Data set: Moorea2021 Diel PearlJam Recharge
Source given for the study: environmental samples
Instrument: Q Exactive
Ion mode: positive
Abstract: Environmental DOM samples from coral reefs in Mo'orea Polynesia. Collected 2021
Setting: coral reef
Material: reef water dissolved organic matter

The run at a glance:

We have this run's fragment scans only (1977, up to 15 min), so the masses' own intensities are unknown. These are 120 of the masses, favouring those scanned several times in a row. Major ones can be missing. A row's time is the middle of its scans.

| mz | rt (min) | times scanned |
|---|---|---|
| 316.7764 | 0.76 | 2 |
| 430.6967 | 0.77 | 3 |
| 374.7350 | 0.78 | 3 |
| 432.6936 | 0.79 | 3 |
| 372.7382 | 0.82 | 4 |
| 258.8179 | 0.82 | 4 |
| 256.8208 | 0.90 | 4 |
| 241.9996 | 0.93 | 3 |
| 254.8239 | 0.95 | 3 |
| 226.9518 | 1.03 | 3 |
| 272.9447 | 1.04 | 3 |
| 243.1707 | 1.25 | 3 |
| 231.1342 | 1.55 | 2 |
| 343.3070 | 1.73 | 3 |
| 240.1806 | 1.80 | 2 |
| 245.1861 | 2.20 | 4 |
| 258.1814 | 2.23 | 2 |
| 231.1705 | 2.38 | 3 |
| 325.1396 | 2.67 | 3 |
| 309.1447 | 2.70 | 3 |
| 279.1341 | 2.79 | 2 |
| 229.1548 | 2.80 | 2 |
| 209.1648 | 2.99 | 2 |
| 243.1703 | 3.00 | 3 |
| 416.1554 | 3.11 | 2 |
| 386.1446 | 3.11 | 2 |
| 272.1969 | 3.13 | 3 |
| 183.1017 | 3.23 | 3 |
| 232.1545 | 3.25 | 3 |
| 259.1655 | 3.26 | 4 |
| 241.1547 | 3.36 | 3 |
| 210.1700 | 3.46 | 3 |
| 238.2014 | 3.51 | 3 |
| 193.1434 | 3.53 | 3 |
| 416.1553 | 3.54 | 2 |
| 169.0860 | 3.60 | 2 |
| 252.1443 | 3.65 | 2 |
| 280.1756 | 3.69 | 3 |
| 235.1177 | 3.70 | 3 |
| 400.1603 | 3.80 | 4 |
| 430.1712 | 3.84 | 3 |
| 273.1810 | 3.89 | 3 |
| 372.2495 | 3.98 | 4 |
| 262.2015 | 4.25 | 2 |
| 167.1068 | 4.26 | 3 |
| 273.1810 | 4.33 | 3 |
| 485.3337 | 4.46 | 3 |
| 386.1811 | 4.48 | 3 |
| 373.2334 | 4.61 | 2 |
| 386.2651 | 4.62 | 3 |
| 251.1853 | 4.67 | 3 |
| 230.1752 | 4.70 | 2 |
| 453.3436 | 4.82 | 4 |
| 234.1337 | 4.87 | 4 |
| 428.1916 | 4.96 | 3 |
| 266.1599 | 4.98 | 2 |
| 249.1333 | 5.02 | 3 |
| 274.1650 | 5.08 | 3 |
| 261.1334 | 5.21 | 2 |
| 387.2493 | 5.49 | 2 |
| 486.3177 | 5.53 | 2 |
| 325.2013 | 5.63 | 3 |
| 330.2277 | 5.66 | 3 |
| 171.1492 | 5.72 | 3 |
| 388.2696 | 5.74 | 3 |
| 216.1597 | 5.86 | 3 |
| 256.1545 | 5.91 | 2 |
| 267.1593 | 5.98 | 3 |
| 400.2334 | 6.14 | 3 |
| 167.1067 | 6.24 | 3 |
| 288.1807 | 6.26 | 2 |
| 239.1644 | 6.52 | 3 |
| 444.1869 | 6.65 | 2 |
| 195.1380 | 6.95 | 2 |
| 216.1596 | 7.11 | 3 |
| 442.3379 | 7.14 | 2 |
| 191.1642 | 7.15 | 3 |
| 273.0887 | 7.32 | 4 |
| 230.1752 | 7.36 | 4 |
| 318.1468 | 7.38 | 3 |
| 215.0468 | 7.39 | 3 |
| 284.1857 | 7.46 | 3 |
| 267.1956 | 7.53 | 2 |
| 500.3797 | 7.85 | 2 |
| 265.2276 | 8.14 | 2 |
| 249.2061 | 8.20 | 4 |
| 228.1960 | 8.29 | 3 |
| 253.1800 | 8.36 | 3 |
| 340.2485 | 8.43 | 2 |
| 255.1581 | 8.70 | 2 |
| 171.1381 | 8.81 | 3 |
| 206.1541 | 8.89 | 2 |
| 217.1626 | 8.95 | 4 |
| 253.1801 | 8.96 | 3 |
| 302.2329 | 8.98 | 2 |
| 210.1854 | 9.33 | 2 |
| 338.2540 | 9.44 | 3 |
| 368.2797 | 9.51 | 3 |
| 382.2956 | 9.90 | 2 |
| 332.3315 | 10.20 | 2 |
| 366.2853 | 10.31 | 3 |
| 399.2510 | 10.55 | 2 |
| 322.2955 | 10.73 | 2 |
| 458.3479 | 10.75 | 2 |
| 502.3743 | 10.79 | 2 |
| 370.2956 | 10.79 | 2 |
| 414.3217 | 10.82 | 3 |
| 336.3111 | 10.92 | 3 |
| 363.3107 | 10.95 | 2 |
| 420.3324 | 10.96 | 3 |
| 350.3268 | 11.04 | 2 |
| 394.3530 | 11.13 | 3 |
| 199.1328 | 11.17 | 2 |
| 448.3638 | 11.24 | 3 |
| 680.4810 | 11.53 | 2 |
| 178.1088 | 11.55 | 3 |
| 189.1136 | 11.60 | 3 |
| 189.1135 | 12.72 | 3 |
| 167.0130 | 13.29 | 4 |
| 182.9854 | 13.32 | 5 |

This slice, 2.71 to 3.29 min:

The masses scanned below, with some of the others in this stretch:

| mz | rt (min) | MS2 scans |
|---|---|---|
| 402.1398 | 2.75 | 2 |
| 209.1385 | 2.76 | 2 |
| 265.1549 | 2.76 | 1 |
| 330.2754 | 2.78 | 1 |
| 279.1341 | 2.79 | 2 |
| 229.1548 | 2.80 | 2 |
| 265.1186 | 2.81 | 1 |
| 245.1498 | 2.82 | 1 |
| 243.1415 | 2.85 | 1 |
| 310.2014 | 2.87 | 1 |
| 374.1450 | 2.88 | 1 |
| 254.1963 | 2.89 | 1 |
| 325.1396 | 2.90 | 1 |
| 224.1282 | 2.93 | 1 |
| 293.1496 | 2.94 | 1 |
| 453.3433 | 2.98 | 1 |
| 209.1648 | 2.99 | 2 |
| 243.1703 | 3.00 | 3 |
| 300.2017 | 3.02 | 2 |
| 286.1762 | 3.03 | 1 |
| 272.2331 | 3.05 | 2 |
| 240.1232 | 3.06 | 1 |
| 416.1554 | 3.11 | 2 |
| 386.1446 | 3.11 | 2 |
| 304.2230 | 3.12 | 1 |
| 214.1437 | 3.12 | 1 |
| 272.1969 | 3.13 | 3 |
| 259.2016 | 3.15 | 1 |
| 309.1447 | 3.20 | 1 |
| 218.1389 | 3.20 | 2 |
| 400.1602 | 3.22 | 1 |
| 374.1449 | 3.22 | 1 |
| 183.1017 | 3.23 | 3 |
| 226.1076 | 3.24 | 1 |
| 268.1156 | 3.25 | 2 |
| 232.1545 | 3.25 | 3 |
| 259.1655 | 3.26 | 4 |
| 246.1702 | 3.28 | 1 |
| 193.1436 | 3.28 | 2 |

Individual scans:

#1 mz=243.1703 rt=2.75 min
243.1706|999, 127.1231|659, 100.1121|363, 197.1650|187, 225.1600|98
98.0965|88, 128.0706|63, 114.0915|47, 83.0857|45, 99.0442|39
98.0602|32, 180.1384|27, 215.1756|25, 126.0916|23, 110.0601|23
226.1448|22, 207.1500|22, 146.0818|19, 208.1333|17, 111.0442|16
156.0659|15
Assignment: Ion C12H23N2O3+, likely [M+H]+ of C12H22N2O3; structure open.
Assigned peaks:
- 243.1706 = C12H23N2O3+ (precursor)
- 225.1600 = C12H21N2O2+ (loss of H2O)
- 197.1650 = C11H21N2O+ (loss of CH2O2)
- 180.1384 = C11H18NO+ (loss of CH5NO2)
- 128.0706 = C6H10NO2+
- 127.1231 = C7H15N2+
- 114.0915 = C6H12NO+
- 100.1121 = C6H14N+
- 99.0442 = C5H7O2+
- 98.0965 = C6H12N+
- 98.0602 = C5H8NO+
- 83.0857 = C6H11+

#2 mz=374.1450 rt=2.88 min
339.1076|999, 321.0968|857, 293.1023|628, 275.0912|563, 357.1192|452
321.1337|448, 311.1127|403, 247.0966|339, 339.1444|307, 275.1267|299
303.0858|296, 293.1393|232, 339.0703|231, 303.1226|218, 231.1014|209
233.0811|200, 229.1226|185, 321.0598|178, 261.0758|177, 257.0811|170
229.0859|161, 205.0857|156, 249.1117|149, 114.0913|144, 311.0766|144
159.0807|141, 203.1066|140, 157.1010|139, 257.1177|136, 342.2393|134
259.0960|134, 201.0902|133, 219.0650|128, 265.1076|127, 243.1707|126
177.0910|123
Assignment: Ion C16H24NO9+, likely [M+NH4]+ of C16H20O9; structure open.
Assigned peaks:
- 357.1192 = C16H21O9+ (loss of NH3)
- 339.1076 = C16H19O8+ (loss of H2O + NH3)
- 321.0968 = C16H17O7+ (loss of 2 H2O + NH3)
- 311.1127 = C15H19O7+ (loss of CH5NO2)
- 311.0766 = C14H15O8+
- 303.0858 = C16H15O6+
- 293.1023 = C15H17O6+
- 275.0912 = C15H15O5+
- 265.1076 = C14H17O5+
- 261.0758 = C14H13O5+
- 259.0960 = C15H15O4+
- 257.0811 = C15H13O4+
- 249.1117 = C14H17O4+
- 247.0966 = C14H15O4+
- 233.0811 = C13H13O4+
- 231.1014 = C14H15O3+
- 229.1226 = C15H17O2+
- 229.0859 = C14H13O3+
- 205.0857 = C12H13O3+
- 203.1066 = C13H15O2+
- 177.0910 = C11H13O2+
- 159.0807 = C11H11O+
- 157.1010 = C12H13+

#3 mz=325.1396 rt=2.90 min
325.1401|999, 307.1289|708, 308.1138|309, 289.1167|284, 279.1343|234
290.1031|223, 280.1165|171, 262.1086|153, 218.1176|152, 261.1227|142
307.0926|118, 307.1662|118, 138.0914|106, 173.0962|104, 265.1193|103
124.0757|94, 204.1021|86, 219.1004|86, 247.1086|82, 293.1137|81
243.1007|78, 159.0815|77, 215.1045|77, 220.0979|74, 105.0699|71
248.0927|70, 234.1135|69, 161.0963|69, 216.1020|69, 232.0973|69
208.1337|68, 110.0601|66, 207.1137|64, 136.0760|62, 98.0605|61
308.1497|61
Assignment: Ion formula C15H21N2O6+; adduct and structure open.
Assigned peaks:
- 325.1401 = C15H21N2O6+ (precursor)
- 308.1138 = C15H18NO6+ (loss of NH3)
- 307.1289 = C15H19N2O5+ (loss of H2O)
- 293.1137 = C14H17N2O5+ (loss of CH4O)
- 290.1031 = C15H16NO5+ (loss of H2O + NH3)
- 279.1343 = C14H19N2O4+ (loss of CH2O2)
- 265.1193 = C13H17N2O4+ (loss of C2H4O2)
- 262.1086 = C14H16NO4+ (loss of CH5NO2)
- 261.1227 = C14H17N2O3+ (loss of CH2O2 + H2O)
- 248.0927 = C13H14NO4+ (loss of C2H7NO2)
- 247.1086 = C13H15N2O3+ (loss of C2H6O3)
- 234.1135 = C13H16NO3+ (loss of C2H5NO3)
- 232.0973 = C13H14NO3+ (loss of C2H7NO3)
- 220.0979 = C12H14NO3+
- 218.1176 = C13H16NO2+
- 216.1020 = C13H14NO2+
- 208.1337 = C12H18NO2+
- 207.1137 = C11H15N2O2+
- 204.1021 = C12H14NO2+
- 173.0962 = C12H13O+
- 161.0963 = C11H13O+
- 159.0815 = C11H11O+
- 138.0914 = C8H12NO+
- 136.0760 = C8H10NO+
- 124.0757 = C7H10NO+
- 110.0601 = C6H8NO+
- 105.0699 = C8H9+
- 98.0605 = C5H8NO+

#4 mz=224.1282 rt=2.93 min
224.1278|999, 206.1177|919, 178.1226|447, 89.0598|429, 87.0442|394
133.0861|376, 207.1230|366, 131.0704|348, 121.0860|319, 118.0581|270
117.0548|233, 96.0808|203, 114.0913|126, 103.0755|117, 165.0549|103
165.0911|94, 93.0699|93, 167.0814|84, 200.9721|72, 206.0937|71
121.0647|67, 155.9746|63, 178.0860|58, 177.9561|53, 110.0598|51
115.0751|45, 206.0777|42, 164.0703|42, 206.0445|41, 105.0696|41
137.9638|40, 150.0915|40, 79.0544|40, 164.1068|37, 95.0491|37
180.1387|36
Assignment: Ion formula C12H18NO3+; adduct and structure open.
Assigned peaks:
- 224.1278 = C12H18NO3+ (precursor)
- 206.1177 = C12H16NO2+ (loss of H2O)
- 178.1226 = C11H16NO+ (loss of CH2O2)
- 178.0860 = C10H12NO2+ (loss of C2H6O)
- 165.0911 = C10H13O2+ (loss of C2H5NO)
- 165.0549 = C9H9O3+ (loss of C3H9N)
- 164.1068 = C10H14NO+ (loss of C2H4O2)
- 164.0703 = C9H10NO2+ (loss of C3H8O)
- 150.0915 = C9H12NO+ (loss of C3H6O2)
- 131.0704 = C6H11O3+ (loss of C6H7N)
- 121.0860 = C5H13O3+
- 121.0647 = C8H9O+
- 117.0548 = C5H9O3+
- 115.0751 = C6H11O2+
- 114.0913 = C6H12NO+
- 110.0598 = C6H8NO+
- 105.0696 = C8H9+
- 103.0755 = C5H11O2+
- 96.0808 = C6H10N+
- 93.0699 = C7H9+
- 87.0442 = C4H7O2+
- 79.0544 = C6H7+

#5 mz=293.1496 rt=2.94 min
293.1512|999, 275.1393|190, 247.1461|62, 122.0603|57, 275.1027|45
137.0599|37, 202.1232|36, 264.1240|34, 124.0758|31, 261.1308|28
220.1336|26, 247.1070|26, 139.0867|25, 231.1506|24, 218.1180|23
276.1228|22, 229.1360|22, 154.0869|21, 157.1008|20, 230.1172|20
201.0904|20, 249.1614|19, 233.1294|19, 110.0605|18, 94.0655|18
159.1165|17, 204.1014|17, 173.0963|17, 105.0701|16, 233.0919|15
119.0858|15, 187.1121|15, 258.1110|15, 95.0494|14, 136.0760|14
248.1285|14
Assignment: Ion C15H21N2O4+, likely [M+H]+ of C15H20N2O4; structure open.
Assigned peaks:
- 293.1512 = C15H21N2O4+ (precursor)
- 276.1228 = C15H18NO4+ (loss of NH3)
- 275.1393 = C15H19N2O3+ (loss of H2O)
- 264.1240 = C14H18NO4+ (loss of CH3N)
- 248.1285 = C14H18NO3+ (loss of CH3NO)
- 247.1070 = C13H15N2O3+ (loss of C2H6O)
- 233.1294 = C13H17N2O2+ (loss of C2H4O2)
- 233.0919 = C12H13N2O3+ (loss of C3H8O)
- 230.1172 = C14H16NO2+ (loss of CH5NO2)
- 220.1336 = C13H18NO2+ (loss of C2H3NO2)
- 218.1180 = C13H16NO2+ (loss of C2H5NO2)
- 204.1014 = C12H14NO2+ (loss of C3H7NO2)
- 202.1232 = C13H16NO+ (loss of C2H5NO3)
- 201.0904 = C13H13O2+ (loss of C2H8N2O2)
- 187.1121 = C13H15O+
- 173.0963 = C12H13O+
- 159.1165 = C12H15+
- 157.1008 = C12H13+
- 154.0869 = C8H12NO2+
- 139.0867 = C7H11N2O+
- 137.0599 = C8H9O2+
- 136.0760 = C8H10NO+
- 124.0758 = C7H10NO+
- 122.0603 = C7H8NO+
- 119.0858 = C9H11+
- 110.0605 = C6H8NO+
- 105.0701 = C8H9+
- 95.0494 = C6H7O+
- 94.0655 = C6H8N+

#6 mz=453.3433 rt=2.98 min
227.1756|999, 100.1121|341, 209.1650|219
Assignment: Ion formula C24H45N4O4+; adduct and structure open.
Assigned peaks:
- 227.1756 = C12H23N2O2+
- 209.1650 = C12H21N2O+
- 100.1121 = C6H14N+

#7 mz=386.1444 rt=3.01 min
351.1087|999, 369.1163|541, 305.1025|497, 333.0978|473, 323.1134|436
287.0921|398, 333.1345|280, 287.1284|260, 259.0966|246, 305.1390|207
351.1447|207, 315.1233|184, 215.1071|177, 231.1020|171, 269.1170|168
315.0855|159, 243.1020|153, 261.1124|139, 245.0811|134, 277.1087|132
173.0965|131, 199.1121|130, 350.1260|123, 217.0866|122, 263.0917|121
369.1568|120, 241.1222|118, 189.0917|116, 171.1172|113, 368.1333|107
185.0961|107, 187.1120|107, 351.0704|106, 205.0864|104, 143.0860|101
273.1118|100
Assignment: Ion C17H24NO9+, likely [M+NH4]+ of C17H20O9; structure open.
Assigned peaks:
- 368.1333 = C17H22NO8+ (loss of H2O)
- 351.1087 = C17H19O8+ (loss of H2O + NH3)
- 333.0978 = C17H17O7+ (loss of 2 H2O + NH3)
- 323.1134 = C16H19O7+ (loss of CH5NO2)
- 315.0855 = C17H15O6+
- 305.1025 = C16H17O6+
- 287.0921 = C16H15O5+
- 273.1118 = C16H17O4+
- 263.0917 = C14H15O5+
- 261.1124 = C15H17O4+
- 259.0966 = C15H15O4+
- 245.0811 = C14H13O4+
- 243.1020 = C15H15O3+
- 241.1222 = C16H17O2+
- 231.1020 = C14H15O3+
- 217.0866 = C13H13O3+
- 215.1071 = C14H15O2+
- 205.0864 = C12H13O3+
- 199.1121 = C14H15O+
- 189.0917 = C12H13O2+
- 187.1120 = C13H15O+
- 185.0961 = C13H13O+
- 173.0965 = C12H13O+
- 171.1172 = C13H15+
- 143.0860 = C11H11+

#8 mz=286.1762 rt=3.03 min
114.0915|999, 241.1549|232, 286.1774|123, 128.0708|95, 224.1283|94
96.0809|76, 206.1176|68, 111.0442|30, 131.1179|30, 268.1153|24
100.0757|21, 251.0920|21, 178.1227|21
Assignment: Ion formula probably C13H24N3O4+. This ion alone may not settle the call.
Assigned peaks:
- 286.1774 = C13H24N3O4+ (precursor)
- 241.1549 = C12H21N2O3+ (loss of CH3NO)
- 224.1283 = C12H18NO3+ (loss of CH6N2O)
- 206.1176 = C12H16NO2+
- 128.0708 = C6H10NO2+
- 114.0915 = C6H12NO+
- 96.0809 = C6H10N+

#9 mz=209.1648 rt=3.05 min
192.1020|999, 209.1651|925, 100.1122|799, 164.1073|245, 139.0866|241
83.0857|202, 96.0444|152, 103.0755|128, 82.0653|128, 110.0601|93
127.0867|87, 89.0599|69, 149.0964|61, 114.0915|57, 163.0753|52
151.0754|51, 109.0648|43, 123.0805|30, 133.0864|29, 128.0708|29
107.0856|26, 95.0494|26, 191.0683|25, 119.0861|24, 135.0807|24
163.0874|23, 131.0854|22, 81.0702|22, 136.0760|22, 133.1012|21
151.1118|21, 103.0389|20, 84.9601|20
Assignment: Ion formula probably C12H21N2O+.
Assigned peaks:
- 209.1651 = C12H21N2O+ (precursor)
- 164.1073 = C10H14NO+ (loss of C2H7N)
- 149.0964 = C10H13O+ (loss of C2H8N2)
- 139.0866 = C7H11N2O+ (loss of C5H10)
- 127.0867 = C6H11N2O+ (loss of C6H10)
- 114.0915 = C6H12NO+ (loss of C6H9N)
- 110.0601 = C6H8NO+ (loss of C6H13N)
- 109.0648 = C7H9O+
- 100.1122 = C6H14N+
- 96.0444 = C5H6NO+
- 83.0857 = C6H11+
- 82.0653 = C5H8N+

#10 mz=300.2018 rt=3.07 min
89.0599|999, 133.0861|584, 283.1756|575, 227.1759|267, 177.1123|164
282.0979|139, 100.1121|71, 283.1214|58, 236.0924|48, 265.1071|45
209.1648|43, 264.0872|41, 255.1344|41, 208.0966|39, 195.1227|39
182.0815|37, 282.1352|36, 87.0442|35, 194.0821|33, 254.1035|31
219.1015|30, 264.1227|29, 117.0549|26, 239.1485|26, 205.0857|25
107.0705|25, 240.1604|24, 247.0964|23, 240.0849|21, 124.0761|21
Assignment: Hexaethylene glycol, OCCOCCOCCOCCOCCOCCO; C12H26O7, [M+NH4]+. No standard was run.
Ranked candidates for C12H26O7 [M+NH4]+:
- Hexaethylene glycol, OCCOCCOCCOCCOCCOCCO, p=0.92
- none of these, p=0.08
Assigned peaks:
- 283.1756 = C12H27O7+ (loss of NH3)
- 133.0861 = C6H13O3+ (piece *CCOCCOCCO)
- 89.0599 = C4H9O2+ (piece *CCOCCO)

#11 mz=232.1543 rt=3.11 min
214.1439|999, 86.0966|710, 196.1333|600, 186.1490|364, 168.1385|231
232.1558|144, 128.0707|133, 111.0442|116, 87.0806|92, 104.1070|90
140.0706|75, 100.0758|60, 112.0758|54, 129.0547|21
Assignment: Ion formula C11H22NO4+; adduct and structure open.
Assigned peaks:
- 232.1558 = C11H22NO4+ (precursor)
- 214.1439 = C11H20NO3+ (loss of H2O)
- 196.1333 = C11H18NO2+ (loss of 2 H2O)
- 186.1490 = C10H20NO2+ (loss of CH2O2)
- 168.1385 = C10H18NO+ (loss of CH2O2 + H2O)
- 128.0707 = C6H10NO2+
- 112.0758 = C6H10NO+
- 111.0442 = C6H7O2+
- 104.1070 = C5H14NO+
- 100.0758 = C5H10NO+
- 87.0806 = C5H11O+
- 86.0966 = C5H12N+

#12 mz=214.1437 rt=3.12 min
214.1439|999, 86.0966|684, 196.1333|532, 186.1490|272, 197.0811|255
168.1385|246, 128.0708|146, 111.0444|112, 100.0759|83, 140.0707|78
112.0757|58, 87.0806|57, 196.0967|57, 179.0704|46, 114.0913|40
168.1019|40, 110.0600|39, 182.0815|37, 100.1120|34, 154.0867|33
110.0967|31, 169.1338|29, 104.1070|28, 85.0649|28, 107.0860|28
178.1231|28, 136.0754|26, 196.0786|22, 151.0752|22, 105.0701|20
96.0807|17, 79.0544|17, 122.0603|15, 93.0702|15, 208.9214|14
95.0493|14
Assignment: Ion formula C11H20NO3+; adduct and structure open.
Assigned peaks:
- 214.1439 = C11H20NO3+ (precursor)
- 196.1333 = C11H18NO2+ (loss of H2O)
- 186.1490 = C10H20NO2+ (loss of CO)
- 178.1231 = C11H16NO+ (loss of 2 H2O)
- 168.1385 = C10H18NO+ (loss of CH2O2)
- 168.1019 = C9H14NO2+ (loss of C2H6O)
- 154.0867 = C8H12NO2+ (loss of C3H8O)
- 140.0707 = C7H10NO2+ (loss of C4H10O)
- 128.0708 = C6H10NO2+ (loss of C5H10O)
- 114.0913 = C6H12NO+
- 112.0757 = C6H10NO+
- 111.0444 = C6H7O2+
- 110.0967 = C7H12N+
- 110.0600 = C6H8NO+
- 107.0860 = C8H11+
- 104.1070 = C5H14NO+
- 100.1120 = C6H14N+
- 100.0759 = C5H10NO+
- 87.0806 = C5H11O+
- 86.0966 = C5H12N+
- 85.0649 = C5H9O+

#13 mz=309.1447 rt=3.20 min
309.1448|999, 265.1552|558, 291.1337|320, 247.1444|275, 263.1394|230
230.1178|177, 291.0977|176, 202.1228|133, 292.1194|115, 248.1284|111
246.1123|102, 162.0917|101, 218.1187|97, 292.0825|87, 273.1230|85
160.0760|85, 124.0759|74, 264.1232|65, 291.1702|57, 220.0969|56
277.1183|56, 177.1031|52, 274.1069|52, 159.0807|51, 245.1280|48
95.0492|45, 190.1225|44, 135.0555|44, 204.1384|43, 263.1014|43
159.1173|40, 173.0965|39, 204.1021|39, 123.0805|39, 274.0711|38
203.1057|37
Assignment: Ion formula C15H21N2O5+; adduct and structure open.
Assigned peaks:
- 309.1448 = C15H21N2O5+ (precursor)
- 291.1337 = C15H19N2O4+ (loss of H2O)
- 277.1183 = C14H17N2O4+ (loss of CH4O)
- 274.1069 = C15H16NO4+ (loss of H2O + NH3)
- 273.1230 = C15H17N2O3+ (loss of 2 H2O)
- 265.1552 = C14H21N2O3+ (loss of CO2)
- 264.1232 = C14H18NO4+ (loss of CH3NO)
- 263.1394 = C14H19N2O3+ (loss of CH2O2)
- 248.1284 = C14H18NO3+ (loss of CH3NO2)
- 247.1444 = C14H19N2O2+ (loss of CH2O3)
- 246.1123 = C14H16NO3+ (loss of CH5NO2)
- 245.1280 = C14H17N2O2+ (loss of CH2O2 + H2O)
- 230.1178 = C14H16NO2+ (loss of CH5NO3)
- 220.0969 = C12H14NO3+ (loss of C3H7NO2)
- 218.1187 = C13H16NO2+ (loss of C2H5NO3)
- 204.1384 = C13H18NO+
- 204.1021 = C12H14NO2+
- 202.1228 = C13H16NO+
- 190.1225 = C12H16NO+
- 177.1031 = C10H13N2O+
- 173.0965 = C12H13O+
- 162.0917 = C10H12NO+
- 160.0760 = C10H10NO+
- 159.1173 = C12H15+
- 159.0807 = C11H11O+
- 135.0555 = C7H7N2O+
- 124.0759 = C7H10NO+
- 123.0805 = C8H11O+
- 95.0492 = C6H7O+

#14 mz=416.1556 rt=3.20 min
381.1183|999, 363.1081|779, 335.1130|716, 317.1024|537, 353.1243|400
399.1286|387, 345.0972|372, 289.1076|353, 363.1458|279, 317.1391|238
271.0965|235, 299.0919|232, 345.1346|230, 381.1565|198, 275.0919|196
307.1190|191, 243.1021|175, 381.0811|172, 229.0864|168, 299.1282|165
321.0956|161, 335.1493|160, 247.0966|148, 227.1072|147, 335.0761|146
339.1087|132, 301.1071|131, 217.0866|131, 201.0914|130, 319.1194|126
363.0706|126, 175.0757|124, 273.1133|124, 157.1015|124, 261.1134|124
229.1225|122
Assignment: Ion C18H26NO10+, likely [M+NH4]+ of C18H22O10; structure open.
Assigned peaks:
- 399.1286 = C18H23O10+ (loss of NH3)
- 381.1183 = C18H21O9+ (loss of H2O + NH3)
- 363.1081 = C18H19O8+ (loss of 2 H2O + NH3)
- 353.1243 = C17H21O8+ (loss of CH5NO2)
- 345.0972 = C18H17O7+
- 339.1087 = C16H19O8+ (loss of C2H7NO2)
- 335.1130 = C17H19O7+
- 335.0761 = C16H15O8+
- 317.1024 = C17H17O6+
- 307.1190 = C16H19O6+
- 301.1071 = C17H17O5+
- 299.0919 = C17H15O5+
- 289.1076 = C16H17O5+
- 275.0919 = C15H15O5+
- 273.1133 = C16H17O4+
- 271.0965 = C16H15O4+
- 261.1134 = C15H17O4+
- 247.0966 = C14H15O4+
- 243.1021 = C15H15O3+
- 229.1225 = C15H17O2+
- 227.1072 = C15H15O2+
- 217.0866 = C13H13O3+
- 201.0914 = C13H13O2+
- 175.0757 = C11H11O2+
- 157.1015 = C12H13+

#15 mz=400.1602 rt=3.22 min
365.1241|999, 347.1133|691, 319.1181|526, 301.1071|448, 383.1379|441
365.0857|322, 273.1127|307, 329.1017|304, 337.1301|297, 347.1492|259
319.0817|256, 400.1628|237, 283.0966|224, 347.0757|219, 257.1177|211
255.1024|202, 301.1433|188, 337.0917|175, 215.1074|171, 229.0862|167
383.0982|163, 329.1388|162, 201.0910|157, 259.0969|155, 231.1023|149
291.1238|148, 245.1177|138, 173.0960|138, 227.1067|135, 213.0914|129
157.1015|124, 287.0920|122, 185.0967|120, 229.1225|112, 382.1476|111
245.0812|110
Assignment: Ion C18H26NO9+, likely [M+NH4]+ of C18H22O9; structure open.
Assigned peaks:
- 400.1628 = C18H26NO9+ (precursor)
- 365.1241 = C18H21O8+ (loss of H2O + NH3)
- 347.1133 = C18H19O7+ (loss of 2 H2O + NH3)
- 337.0917 = C16H17O8+
- 329.1017 = C18H17O6+
- 319.1181 = C17H19O6+
- 319.0817 = C16H15O7+
- 301.1071 = C17H17O5+
- 291.1238 = C16H19O5+
- 287.0920 = C16H15O5+
- 283.0966 = C17H15O4+
- 273.1127 = C16H17O4+
- 259.0969 = C15H15O4+
- 257.1177 = C16H17O3+
- 255.1024 = C16H15O3+
- 245.1177 = C15H17O3+
- 231.1023 = C14H15O3+
- 229.1225 = C15H17O2+
- 227.1067 = C15H15O2+
- 215.1074 = C14H15O2+
- 213.0914 = C14H13O2+
- 201.0910 = C13H13O2+
- 185.0967 = C13H13O+
- 173.0960 = C12H13O+
- 157.1015 = C12H13+

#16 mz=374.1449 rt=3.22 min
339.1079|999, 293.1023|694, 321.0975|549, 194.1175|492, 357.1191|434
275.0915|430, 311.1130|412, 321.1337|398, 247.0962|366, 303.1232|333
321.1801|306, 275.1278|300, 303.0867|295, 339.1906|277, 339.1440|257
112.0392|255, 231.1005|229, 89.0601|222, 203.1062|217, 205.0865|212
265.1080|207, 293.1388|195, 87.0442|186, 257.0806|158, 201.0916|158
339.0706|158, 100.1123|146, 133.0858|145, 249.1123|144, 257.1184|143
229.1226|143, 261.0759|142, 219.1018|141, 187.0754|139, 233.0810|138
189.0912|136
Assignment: Ion formula C16H24NO9+; adduct and structure open.
Assigned peaks:
- 357.1191 = C16H21O9+ (loss of NH3)
- 339.1079 = C16H19O8+ (loss of H2O + NH3)
- 321.0975 = C16H17O7+ (loss of 2 H2O + NH3)
- 311.1130 = C15H19O7+ (loss of CH5NO2)
- 303.0867 = C16H15O6+
- 293.1023 = C15H17O6+
- 275.0915 = C15H15O5+
- 265.1080 = C14H17O5+
- 261.0759 = C14H13O5+
- 257.0806 = C15H13O4+
- 249.1123 = C14H17O4+
- 247.0962 = C14H15O4+
- 233.0810 = C13H13O4+
- 229.1226 = C15H17O2+
- 219.1018 = C13H15O3+
- 205.0865 = C12H13O3+
- 203.1062 = C13H15O2+
- 201.0916 = C13H13O2+
- 194.1175 = C11H16NO2+
- 189.0912 = C12H13O2+
- 187.0754 = C12H11O2+
- 133.0858 = C6H13O3+
- 89.0601 = C4H9O2+
- 87.0442 = C4H7O2+

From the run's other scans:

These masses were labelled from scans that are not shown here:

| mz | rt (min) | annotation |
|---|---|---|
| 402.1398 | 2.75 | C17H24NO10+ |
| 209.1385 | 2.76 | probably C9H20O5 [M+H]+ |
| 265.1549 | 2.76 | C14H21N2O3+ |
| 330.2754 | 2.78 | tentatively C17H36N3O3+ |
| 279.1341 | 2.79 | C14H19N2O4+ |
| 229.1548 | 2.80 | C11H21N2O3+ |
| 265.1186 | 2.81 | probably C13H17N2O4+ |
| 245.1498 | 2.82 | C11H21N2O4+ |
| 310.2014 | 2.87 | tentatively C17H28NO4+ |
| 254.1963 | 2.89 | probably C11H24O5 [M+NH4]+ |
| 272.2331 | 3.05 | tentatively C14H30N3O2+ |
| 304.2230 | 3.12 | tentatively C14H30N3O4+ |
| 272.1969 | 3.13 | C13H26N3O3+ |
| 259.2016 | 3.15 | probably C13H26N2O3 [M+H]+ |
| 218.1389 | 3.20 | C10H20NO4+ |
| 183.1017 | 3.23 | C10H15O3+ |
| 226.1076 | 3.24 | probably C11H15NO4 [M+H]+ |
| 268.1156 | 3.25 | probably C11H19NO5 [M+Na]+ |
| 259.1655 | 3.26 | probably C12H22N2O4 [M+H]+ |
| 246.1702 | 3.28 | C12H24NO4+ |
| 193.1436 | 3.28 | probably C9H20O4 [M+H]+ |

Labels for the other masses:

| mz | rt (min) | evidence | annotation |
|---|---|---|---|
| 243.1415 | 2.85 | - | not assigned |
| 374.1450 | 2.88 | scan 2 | probably C16H20O9 [M+NH4]+ |
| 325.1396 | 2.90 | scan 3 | C15H21N2O6+ |
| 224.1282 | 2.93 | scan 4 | C12H18NO3+ |
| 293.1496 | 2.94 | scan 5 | probably C15H20N2O4 [M+H]+ |
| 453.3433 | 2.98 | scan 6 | C24H45N4O4+ |
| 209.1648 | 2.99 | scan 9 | tentatively C12H21N2O+ |
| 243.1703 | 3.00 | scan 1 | probably C12H22N2O3 [M+H]+ |
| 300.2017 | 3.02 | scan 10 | Hexaethylene glycol, C12H26O7 [M+NH4]+, usually a lab contaminant |
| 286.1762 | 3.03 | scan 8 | tentatively C13H24N3O4+ |
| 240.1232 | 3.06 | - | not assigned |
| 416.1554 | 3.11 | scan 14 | probably C18H22O10 [M+NH4]+ |
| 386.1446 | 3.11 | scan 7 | probably C17H20O9 [M+NH4]+ |
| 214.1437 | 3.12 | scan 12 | C11H20NO3+ |
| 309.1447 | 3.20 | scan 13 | C15H21N2O5+ |
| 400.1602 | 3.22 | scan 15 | probably C18H22O9 [M+NH4]+ |
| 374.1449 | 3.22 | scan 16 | C16H24NO9+ |
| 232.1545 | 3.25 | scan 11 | C11H22NO4+ |